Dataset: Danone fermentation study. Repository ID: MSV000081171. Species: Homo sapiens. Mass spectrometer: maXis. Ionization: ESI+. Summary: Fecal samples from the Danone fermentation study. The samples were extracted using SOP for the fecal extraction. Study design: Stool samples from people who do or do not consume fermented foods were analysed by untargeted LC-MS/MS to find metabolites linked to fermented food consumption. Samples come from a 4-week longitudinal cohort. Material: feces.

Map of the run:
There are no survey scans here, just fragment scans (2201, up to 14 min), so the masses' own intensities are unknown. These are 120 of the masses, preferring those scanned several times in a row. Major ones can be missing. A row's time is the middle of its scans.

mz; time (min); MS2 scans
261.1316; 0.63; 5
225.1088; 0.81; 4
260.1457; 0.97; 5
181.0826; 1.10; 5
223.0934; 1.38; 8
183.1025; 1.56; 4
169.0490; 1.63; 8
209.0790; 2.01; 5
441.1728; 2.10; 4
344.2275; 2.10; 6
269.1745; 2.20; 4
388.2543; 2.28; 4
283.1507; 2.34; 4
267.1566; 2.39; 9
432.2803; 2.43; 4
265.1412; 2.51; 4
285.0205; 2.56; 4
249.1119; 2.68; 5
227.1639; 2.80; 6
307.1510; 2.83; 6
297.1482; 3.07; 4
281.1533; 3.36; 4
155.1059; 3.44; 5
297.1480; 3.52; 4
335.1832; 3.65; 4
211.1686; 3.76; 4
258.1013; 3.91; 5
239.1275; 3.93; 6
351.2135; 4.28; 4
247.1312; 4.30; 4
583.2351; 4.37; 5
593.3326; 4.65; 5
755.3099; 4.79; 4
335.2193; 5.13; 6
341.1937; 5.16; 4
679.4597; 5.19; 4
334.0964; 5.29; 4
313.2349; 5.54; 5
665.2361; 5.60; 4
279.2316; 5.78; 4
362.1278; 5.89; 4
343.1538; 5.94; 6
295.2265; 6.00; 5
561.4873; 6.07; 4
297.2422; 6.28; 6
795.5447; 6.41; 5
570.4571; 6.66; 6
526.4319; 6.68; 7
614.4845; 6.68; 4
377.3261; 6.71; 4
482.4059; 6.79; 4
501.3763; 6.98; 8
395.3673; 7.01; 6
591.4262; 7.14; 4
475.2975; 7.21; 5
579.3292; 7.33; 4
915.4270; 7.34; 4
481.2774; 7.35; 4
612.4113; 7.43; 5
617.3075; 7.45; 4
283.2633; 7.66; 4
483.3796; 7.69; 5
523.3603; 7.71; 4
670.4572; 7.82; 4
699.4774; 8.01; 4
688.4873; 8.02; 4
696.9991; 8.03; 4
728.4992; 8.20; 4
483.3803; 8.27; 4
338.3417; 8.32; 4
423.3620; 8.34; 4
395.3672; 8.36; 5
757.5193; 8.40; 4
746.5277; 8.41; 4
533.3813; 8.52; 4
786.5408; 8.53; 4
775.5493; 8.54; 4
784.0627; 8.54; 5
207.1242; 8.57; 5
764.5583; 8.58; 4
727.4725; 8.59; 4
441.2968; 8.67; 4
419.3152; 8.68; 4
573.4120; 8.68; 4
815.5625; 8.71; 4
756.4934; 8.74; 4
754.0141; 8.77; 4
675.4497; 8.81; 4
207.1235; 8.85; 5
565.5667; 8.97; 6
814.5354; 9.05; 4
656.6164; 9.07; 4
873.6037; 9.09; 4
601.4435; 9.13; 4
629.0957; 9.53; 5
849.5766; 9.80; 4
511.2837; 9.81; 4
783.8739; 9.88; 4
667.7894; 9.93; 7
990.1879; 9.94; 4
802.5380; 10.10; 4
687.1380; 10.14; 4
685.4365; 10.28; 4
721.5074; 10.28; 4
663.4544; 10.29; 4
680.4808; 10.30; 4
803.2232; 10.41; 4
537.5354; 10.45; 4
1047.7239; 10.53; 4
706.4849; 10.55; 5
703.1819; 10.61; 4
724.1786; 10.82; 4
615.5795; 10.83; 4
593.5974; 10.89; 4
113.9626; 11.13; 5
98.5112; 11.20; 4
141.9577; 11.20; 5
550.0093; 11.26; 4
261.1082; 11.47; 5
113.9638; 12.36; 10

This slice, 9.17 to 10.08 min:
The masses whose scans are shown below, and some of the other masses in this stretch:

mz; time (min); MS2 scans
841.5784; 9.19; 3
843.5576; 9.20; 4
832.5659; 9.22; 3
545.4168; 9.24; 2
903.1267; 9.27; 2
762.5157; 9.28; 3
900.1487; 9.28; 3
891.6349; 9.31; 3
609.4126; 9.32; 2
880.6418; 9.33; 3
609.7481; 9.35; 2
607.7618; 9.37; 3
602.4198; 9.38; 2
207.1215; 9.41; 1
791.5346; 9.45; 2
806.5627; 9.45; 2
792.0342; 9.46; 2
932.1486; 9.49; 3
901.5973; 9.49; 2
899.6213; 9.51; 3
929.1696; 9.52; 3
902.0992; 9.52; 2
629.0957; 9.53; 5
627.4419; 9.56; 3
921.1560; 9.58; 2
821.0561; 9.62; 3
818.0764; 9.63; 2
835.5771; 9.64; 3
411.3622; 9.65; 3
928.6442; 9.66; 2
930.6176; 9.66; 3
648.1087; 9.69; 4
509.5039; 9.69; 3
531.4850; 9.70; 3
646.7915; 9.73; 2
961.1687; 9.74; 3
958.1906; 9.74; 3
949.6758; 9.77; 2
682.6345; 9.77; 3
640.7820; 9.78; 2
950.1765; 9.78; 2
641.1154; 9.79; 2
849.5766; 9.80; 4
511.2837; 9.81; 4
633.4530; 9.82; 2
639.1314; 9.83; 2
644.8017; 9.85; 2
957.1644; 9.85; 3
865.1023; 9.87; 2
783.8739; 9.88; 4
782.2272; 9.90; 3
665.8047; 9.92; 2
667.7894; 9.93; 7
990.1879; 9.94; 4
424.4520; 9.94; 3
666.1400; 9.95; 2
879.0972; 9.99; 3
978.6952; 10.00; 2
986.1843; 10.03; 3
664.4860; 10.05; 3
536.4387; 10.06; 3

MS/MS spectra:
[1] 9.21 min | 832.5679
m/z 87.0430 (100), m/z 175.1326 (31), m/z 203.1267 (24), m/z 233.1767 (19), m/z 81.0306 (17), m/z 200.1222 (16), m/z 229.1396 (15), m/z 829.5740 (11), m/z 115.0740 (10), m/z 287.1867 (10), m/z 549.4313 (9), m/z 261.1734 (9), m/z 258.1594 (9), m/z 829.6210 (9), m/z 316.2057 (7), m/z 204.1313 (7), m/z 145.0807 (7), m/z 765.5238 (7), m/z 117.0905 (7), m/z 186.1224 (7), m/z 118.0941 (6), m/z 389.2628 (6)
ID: Fragments with one fitting formula: 87.0430 C4H7O2+. Formula: undetermined. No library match.

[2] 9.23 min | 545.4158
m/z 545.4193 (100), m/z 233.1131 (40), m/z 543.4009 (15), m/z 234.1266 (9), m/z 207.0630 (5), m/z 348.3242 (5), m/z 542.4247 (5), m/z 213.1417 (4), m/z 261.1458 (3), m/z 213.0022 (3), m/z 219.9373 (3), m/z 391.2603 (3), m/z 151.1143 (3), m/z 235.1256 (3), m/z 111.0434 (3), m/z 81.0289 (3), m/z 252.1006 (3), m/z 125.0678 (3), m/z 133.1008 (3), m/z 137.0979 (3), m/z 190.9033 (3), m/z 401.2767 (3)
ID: Fragments with one fitting formula: 133.1008 C10H13+. Formula: undetermined. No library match.

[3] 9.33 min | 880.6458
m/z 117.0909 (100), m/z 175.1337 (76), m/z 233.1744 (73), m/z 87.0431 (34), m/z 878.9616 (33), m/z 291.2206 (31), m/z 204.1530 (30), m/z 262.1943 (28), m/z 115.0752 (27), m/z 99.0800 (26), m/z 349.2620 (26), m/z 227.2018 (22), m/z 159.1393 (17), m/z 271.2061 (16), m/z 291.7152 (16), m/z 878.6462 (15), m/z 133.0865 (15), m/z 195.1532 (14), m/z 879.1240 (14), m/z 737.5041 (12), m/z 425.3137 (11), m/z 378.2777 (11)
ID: Fragments with one fitting formula: 133.0865 C6H13O3+, 117.0909 C6H13O2+, 87.0431 C4H7O2+. Formula: undetermined. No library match.

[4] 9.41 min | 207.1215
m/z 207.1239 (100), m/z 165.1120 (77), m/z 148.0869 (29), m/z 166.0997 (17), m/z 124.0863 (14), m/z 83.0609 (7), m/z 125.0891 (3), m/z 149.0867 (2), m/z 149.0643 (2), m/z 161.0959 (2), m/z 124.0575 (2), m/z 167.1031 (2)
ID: Fragments with one fitting formula: 124.0863 C6H10N3+, 83.0609 C4H7N2+. Formula: undetermined. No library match.

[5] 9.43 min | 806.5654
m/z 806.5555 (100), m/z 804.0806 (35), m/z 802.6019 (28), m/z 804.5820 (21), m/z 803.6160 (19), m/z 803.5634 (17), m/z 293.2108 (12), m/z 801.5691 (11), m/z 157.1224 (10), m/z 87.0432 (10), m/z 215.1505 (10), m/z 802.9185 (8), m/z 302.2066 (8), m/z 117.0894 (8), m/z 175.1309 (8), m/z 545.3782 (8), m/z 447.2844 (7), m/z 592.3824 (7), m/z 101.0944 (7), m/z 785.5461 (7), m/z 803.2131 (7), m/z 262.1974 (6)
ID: Fragments with one fitting formula: 157.1224 C9H17O2+, 87.0432 C4H7O2+. Formula: undetermined. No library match.

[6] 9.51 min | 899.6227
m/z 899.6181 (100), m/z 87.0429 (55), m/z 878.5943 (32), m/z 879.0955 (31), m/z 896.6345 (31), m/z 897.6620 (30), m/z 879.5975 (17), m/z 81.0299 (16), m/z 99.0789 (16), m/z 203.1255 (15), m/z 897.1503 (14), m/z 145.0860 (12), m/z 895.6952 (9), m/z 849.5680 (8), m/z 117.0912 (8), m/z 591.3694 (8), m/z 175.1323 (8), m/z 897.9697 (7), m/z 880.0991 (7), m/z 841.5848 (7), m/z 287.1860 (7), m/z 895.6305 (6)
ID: Fragments with one fitting formula: 145.0860 C7H13O3+, 117.0912 C6H13O2+. Formula: undetermined. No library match.

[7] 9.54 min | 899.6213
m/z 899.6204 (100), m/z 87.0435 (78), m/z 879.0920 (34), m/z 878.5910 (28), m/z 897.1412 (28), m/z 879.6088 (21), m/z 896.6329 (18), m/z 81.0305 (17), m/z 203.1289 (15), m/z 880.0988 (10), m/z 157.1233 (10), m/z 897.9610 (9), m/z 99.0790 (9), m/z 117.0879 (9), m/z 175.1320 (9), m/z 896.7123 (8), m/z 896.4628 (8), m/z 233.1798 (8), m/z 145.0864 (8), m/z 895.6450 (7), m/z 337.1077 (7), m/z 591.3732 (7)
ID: Fragments with one fitting formula: 145.0864 C7H13O3+, 87.0435 C4H7O2+. Formula: undetermined. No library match.

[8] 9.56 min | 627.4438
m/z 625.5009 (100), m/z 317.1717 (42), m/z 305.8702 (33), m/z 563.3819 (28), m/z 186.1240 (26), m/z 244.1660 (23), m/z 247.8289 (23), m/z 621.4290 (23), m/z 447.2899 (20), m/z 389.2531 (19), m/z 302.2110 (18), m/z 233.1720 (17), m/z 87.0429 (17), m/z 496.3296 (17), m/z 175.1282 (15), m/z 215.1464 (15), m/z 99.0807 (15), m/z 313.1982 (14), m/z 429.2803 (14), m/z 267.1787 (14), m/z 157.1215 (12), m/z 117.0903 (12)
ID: Fragments with one fitting formula: 99.0807 C6H11O+. Formula: undetermined. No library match.

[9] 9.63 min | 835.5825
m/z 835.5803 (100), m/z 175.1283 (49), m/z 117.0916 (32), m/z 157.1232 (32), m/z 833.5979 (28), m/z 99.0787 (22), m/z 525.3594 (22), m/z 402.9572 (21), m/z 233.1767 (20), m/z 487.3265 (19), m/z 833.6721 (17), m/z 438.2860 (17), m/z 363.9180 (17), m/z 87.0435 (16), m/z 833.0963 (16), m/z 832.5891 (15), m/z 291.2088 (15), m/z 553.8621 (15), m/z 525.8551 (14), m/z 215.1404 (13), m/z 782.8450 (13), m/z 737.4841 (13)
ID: Fragments with one fitting formula: 117.0916 C6H13O2+, 87.0435 C4H7O2+. Formula: undetermined. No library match.

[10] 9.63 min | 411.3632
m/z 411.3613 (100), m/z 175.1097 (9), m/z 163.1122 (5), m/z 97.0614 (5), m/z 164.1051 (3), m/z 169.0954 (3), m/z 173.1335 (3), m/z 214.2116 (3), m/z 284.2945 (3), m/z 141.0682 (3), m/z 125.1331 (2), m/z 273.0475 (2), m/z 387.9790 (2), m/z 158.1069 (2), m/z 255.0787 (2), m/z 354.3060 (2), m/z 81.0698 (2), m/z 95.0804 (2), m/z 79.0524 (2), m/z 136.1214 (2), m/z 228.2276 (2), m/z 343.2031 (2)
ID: Ion formula probably C29H47O+. This scan alone may not settle the call.

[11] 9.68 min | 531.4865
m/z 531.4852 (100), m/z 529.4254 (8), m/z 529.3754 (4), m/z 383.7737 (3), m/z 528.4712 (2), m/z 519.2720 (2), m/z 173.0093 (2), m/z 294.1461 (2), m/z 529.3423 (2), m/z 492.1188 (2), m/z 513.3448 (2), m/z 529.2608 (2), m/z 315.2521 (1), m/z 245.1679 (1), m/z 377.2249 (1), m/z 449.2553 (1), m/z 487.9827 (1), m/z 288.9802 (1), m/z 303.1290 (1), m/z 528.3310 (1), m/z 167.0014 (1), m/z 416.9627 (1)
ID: Ion formula probably C32H64N2NaO2+. This ion alone may not settle the call.

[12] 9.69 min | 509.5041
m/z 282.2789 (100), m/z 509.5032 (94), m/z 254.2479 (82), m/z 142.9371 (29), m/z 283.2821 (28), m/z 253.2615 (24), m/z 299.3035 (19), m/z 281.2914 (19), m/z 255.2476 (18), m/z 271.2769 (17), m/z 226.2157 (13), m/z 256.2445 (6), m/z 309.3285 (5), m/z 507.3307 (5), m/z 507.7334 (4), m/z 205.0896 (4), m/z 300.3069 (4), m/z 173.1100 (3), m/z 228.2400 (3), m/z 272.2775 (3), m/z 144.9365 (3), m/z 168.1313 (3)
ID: Tentatively N-[2-(tetradecanoylamino)ethyl]hexadecanamide, CCCCCCCCCCCCCCCC(=O)NCCNC(=O)CCCCCCCCCCCCC or a related isomer (C32H64N2O2, [M+H]+). This scan alone may not settle the call. (p = 0.61).
Peak formulas, by exact mass:
- m/z 226.2157 C14H28NO+
- m/z 254.2479 C16H32NO+
- m/z 282.2789 C18H36NO+
- m/z 509.5032 C32H65N2O2+ (precursor)

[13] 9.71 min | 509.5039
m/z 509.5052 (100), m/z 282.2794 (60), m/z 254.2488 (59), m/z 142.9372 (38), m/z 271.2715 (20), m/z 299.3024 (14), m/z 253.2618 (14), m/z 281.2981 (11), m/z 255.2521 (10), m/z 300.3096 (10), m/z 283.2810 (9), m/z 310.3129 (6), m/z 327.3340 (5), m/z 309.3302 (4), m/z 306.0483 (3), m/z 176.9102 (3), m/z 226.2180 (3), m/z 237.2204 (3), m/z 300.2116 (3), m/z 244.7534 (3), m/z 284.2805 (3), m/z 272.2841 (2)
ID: Ion formula C32H65N2O2+; adduct and structure open. This scan alone may not settle the call.

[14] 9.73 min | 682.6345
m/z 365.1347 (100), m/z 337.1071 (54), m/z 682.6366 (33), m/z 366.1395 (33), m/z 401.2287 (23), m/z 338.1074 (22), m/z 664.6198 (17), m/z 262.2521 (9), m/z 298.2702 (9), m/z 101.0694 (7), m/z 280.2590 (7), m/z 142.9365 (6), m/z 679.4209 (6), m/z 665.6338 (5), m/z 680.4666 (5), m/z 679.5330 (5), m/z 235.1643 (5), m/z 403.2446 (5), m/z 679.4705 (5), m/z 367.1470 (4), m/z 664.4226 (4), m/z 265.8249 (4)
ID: Ion formula C42H84NO5+; adduct and structure open.

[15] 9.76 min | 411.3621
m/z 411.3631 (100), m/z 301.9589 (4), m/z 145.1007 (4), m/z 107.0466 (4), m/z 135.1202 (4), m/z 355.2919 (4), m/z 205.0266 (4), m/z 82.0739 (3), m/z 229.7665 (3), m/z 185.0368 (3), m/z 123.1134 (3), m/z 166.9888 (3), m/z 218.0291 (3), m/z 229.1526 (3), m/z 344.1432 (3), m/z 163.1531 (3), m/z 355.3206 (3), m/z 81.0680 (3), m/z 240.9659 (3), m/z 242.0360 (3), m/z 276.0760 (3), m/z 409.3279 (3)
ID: Ion formula probably C29H47O+. This scan alone may not settle the call.

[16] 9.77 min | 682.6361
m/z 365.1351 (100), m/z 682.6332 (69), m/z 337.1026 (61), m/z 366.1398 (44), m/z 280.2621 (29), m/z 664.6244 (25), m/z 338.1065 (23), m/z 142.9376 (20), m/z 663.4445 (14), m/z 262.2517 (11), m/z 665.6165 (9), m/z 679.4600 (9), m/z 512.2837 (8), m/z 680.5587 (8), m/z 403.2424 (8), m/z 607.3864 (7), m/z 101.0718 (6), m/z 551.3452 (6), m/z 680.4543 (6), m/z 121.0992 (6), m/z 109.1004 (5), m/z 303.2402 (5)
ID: Ion formula C42H84NO5+; adduct and structure open. This scan alone may not settle the call.

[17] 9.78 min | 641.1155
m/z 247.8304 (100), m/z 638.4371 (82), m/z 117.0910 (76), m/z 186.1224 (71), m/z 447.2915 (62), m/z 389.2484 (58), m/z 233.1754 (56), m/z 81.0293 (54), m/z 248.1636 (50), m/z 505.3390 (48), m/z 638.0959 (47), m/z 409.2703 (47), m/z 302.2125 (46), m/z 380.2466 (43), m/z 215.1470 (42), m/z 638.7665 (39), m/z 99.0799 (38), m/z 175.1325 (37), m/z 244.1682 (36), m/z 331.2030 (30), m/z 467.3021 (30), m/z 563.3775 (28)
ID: Ion formula probably C30H25O16+. This scan alone may not settle the call. Some main peaks are unassigned, so the spectrum may be mixed.

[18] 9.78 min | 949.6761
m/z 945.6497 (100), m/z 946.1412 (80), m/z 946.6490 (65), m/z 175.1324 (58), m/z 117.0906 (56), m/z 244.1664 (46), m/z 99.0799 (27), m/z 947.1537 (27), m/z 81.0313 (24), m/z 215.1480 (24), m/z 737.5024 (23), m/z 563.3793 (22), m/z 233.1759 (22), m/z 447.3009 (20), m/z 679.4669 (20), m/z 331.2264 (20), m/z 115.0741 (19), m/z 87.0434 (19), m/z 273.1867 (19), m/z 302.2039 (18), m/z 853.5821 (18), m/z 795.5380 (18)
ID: Fragments with one fitting formula: 87.0434 C4H7O2+. Formula: undetermined. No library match.

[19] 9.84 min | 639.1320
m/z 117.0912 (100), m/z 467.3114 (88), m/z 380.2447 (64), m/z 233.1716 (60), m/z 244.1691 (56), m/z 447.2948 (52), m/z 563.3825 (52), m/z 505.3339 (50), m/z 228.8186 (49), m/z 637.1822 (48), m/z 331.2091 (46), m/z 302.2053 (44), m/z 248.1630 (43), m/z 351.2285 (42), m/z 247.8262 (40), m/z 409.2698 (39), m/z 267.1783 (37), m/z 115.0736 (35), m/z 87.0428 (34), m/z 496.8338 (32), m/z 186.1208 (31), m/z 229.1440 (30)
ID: Fragments with one fitting formula: 117.0912 C6H13O2+. Formula: undetermined. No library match.

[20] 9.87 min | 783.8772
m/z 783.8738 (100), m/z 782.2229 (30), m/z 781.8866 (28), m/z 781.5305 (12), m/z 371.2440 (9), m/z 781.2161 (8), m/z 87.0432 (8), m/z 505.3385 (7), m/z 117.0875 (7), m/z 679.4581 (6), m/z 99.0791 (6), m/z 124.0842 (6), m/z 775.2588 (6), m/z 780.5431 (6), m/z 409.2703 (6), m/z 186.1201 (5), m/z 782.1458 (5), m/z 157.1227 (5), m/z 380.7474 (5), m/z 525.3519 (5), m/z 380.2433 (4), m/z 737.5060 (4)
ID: Fragments with one fitting formula: 157.1227 C9H17O2+, 87.0432 C4H7O2+. Formula: undetermined. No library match.

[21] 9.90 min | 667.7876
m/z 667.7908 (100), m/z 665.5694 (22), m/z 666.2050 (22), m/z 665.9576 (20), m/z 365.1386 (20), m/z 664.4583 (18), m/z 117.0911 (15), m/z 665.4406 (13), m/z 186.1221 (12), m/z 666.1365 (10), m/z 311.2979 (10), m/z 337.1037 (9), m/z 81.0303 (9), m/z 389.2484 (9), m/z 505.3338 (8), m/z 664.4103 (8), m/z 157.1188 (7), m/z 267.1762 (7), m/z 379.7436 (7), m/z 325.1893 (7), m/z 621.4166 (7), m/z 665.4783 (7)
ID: Reads as inorganic or metal-containing ion. This scan alone may not settle the call. (p = 0.67)

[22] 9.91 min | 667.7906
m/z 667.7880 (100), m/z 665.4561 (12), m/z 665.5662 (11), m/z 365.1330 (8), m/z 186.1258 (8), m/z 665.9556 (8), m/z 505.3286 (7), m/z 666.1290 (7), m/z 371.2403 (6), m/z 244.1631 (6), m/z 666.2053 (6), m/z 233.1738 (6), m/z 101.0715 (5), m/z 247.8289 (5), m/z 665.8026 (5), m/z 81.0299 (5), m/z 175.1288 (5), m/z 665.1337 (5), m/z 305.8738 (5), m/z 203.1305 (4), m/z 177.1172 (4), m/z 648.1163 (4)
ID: Reads as inorganic or metal-containing ion. This scan alone may not settle the call. (p = 0.78)

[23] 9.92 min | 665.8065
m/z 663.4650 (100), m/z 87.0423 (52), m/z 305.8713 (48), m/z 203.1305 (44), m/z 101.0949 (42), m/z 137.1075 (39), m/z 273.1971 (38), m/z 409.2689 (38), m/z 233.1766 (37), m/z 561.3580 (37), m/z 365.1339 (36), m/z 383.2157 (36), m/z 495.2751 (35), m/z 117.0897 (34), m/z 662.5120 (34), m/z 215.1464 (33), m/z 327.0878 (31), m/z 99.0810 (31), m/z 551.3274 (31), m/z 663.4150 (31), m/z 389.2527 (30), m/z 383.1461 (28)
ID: Reads as inorganic or metal-containing ion. This scan alone may not settle the call. (p = 0.76)

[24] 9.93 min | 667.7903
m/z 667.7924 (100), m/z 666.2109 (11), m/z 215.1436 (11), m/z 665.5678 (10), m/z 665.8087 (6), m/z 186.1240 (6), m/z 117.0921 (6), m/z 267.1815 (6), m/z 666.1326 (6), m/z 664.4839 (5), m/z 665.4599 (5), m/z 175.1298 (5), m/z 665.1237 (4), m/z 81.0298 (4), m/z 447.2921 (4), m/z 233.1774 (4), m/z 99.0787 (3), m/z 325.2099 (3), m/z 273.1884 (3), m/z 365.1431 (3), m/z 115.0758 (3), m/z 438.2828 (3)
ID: Reads as inorganic or metal-containing ion. This scan alone may not settle the call. (p = 0.78)

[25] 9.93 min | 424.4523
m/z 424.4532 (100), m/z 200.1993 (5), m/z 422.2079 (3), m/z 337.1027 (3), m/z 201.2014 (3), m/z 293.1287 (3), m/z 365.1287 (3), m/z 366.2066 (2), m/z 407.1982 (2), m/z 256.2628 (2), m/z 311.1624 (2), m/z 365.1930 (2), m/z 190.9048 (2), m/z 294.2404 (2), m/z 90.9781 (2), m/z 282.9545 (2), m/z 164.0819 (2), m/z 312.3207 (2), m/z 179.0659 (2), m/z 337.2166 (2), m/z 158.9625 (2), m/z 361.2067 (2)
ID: Ion formula probably C28H58NO+. This scan alone may not settle the call.

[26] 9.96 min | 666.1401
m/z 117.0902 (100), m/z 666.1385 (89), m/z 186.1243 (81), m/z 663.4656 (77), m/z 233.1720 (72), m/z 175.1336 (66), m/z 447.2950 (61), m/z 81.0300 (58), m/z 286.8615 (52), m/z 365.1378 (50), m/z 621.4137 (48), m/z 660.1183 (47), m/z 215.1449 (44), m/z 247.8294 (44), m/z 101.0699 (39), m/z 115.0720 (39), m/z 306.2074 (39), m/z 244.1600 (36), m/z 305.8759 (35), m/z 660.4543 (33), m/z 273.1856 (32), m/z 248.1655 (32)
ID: Reads as inorganic or metal-containing ion. This scan alone may not settle the call. (p = 0.78)

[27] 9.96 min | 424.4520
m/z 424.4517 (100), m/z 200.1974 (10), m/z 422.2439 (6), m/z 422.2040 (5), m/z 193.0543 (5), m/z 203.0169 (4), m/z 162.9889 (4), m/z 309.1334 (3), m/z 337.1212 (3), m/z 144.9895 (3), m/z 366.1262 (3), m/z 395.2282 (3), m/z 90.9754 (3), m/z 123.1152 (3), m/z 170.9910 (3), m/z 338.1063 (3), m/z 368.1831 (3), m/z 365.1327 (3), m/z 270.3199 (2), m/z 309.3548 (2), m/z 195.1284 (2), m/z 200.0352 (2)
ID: Ion formula probably C28H58NO+. This scan alone may not settle the call.

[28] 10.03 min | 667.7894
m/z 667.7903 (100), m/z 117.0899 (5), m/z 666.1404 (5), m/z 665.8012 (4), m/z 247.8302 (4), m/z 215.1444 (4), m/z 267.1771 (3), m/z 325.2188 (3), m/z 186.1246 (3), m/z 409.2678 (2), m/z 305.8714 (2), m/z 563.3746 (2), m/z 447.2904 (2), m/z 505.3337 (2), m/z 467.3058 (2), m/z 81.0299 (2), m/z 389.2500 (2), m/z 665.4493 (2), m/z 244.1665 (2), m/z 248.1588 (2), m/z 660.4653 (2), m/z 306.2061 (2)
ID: Reads as inorganic or metal-containing ion. This scan alone may not settle the call. (p = 0.78)

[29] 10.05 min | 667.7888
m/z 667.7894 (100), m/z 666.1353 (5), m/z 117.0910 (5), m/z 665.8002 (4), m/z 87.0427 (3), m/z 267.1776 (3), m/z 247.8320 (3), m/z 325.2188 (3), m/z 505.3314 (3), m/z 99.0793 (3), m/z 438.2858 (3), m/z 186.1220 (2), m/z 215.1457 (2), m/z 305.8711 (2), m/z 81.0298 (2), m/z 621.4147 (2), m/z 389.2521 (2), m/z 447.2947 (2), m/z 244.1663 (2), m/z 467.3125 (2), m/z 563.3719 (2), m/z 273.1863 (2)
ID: Reads as inorganic or metal-containing ion. This scan alone may not settle the call. (p = 0.78)

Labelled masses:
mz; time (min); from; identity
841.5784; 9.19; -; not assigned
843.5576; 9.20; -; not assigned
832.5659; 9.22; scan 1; not assigned
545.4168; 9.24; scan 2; not assigned
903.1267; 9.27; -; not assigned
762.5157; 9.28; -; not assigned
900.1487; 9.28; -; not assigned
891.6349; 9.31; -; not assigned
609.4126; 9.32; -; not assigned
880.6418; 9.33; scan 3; not assigned
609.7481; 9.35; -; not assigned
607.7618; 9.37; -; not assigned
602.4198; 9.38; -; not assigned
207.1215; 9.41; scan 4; not assigned
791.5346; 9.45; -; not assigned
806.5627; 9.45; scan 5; not assigned
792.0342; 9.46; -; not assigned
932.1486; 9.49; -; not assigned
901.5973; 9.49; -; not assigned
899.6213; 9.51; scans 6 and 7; not assigned
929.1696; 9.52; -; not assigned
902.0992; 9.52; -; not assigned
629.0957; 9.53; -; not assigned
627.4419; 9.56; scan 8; not assigned
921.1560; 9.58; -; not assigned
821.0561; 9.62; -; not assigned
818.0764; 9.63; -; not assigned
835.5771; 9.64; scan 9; not assigned
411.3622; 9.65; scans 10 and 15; tentatively C29H47O+
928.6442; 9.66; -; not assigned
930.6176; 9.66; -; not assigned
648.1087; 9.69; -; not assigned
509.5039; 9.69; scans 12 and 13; tentatively N-[2-(tetradecanoylamino)ethyl]hexadecanamide or an isomer, C32H64N2O2 [M+H]+, usually a lab contaminant
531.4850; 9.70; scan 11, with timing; probably [M+Na]+ of the molecule that gives 509.5039 (C32H64N2O2), usually a lab contaminant
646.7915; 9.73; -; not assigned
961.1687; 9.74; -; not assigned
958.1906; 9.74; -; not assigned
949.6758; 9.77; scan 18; not assigned
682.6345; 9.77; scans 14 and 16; probably C42H84NO5+
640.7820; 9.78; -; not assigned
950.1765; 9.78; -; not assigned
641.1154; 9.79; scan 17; tentatively C30H25O16+ (the spectrum may be mixed)
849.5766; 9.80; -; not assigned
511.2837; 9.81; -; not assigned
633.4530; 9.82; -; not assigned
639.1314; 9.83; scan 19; not assigned
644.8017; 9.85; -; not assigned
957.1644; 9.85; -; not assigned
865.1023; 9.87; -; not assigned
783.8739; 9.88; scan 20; not assigned
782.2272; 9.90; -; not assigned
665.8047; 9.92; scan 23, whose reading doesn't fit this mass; not assigned
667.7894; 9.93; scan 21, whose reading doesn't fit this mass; not assigned
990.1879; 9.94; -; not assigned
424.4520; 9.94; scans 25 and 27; tentatively C28H58NO+
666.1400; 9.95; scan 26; probably an inorganic or metal-containing ion
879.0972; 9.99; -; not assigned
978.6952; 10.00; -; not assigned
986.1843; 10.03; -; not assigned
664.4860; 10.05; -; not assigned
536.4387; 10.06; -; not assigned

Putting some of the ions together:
- At 9.69 min, 2 masses probably come from one molecule, tentatively N-[2-(tetradecanoylamino)ethyl]hexadecanamide or an isomer (C32H64N2O2), usually a lab contaminant: 509.5039 [M+H]+ and 531.4850 [M+Na]+.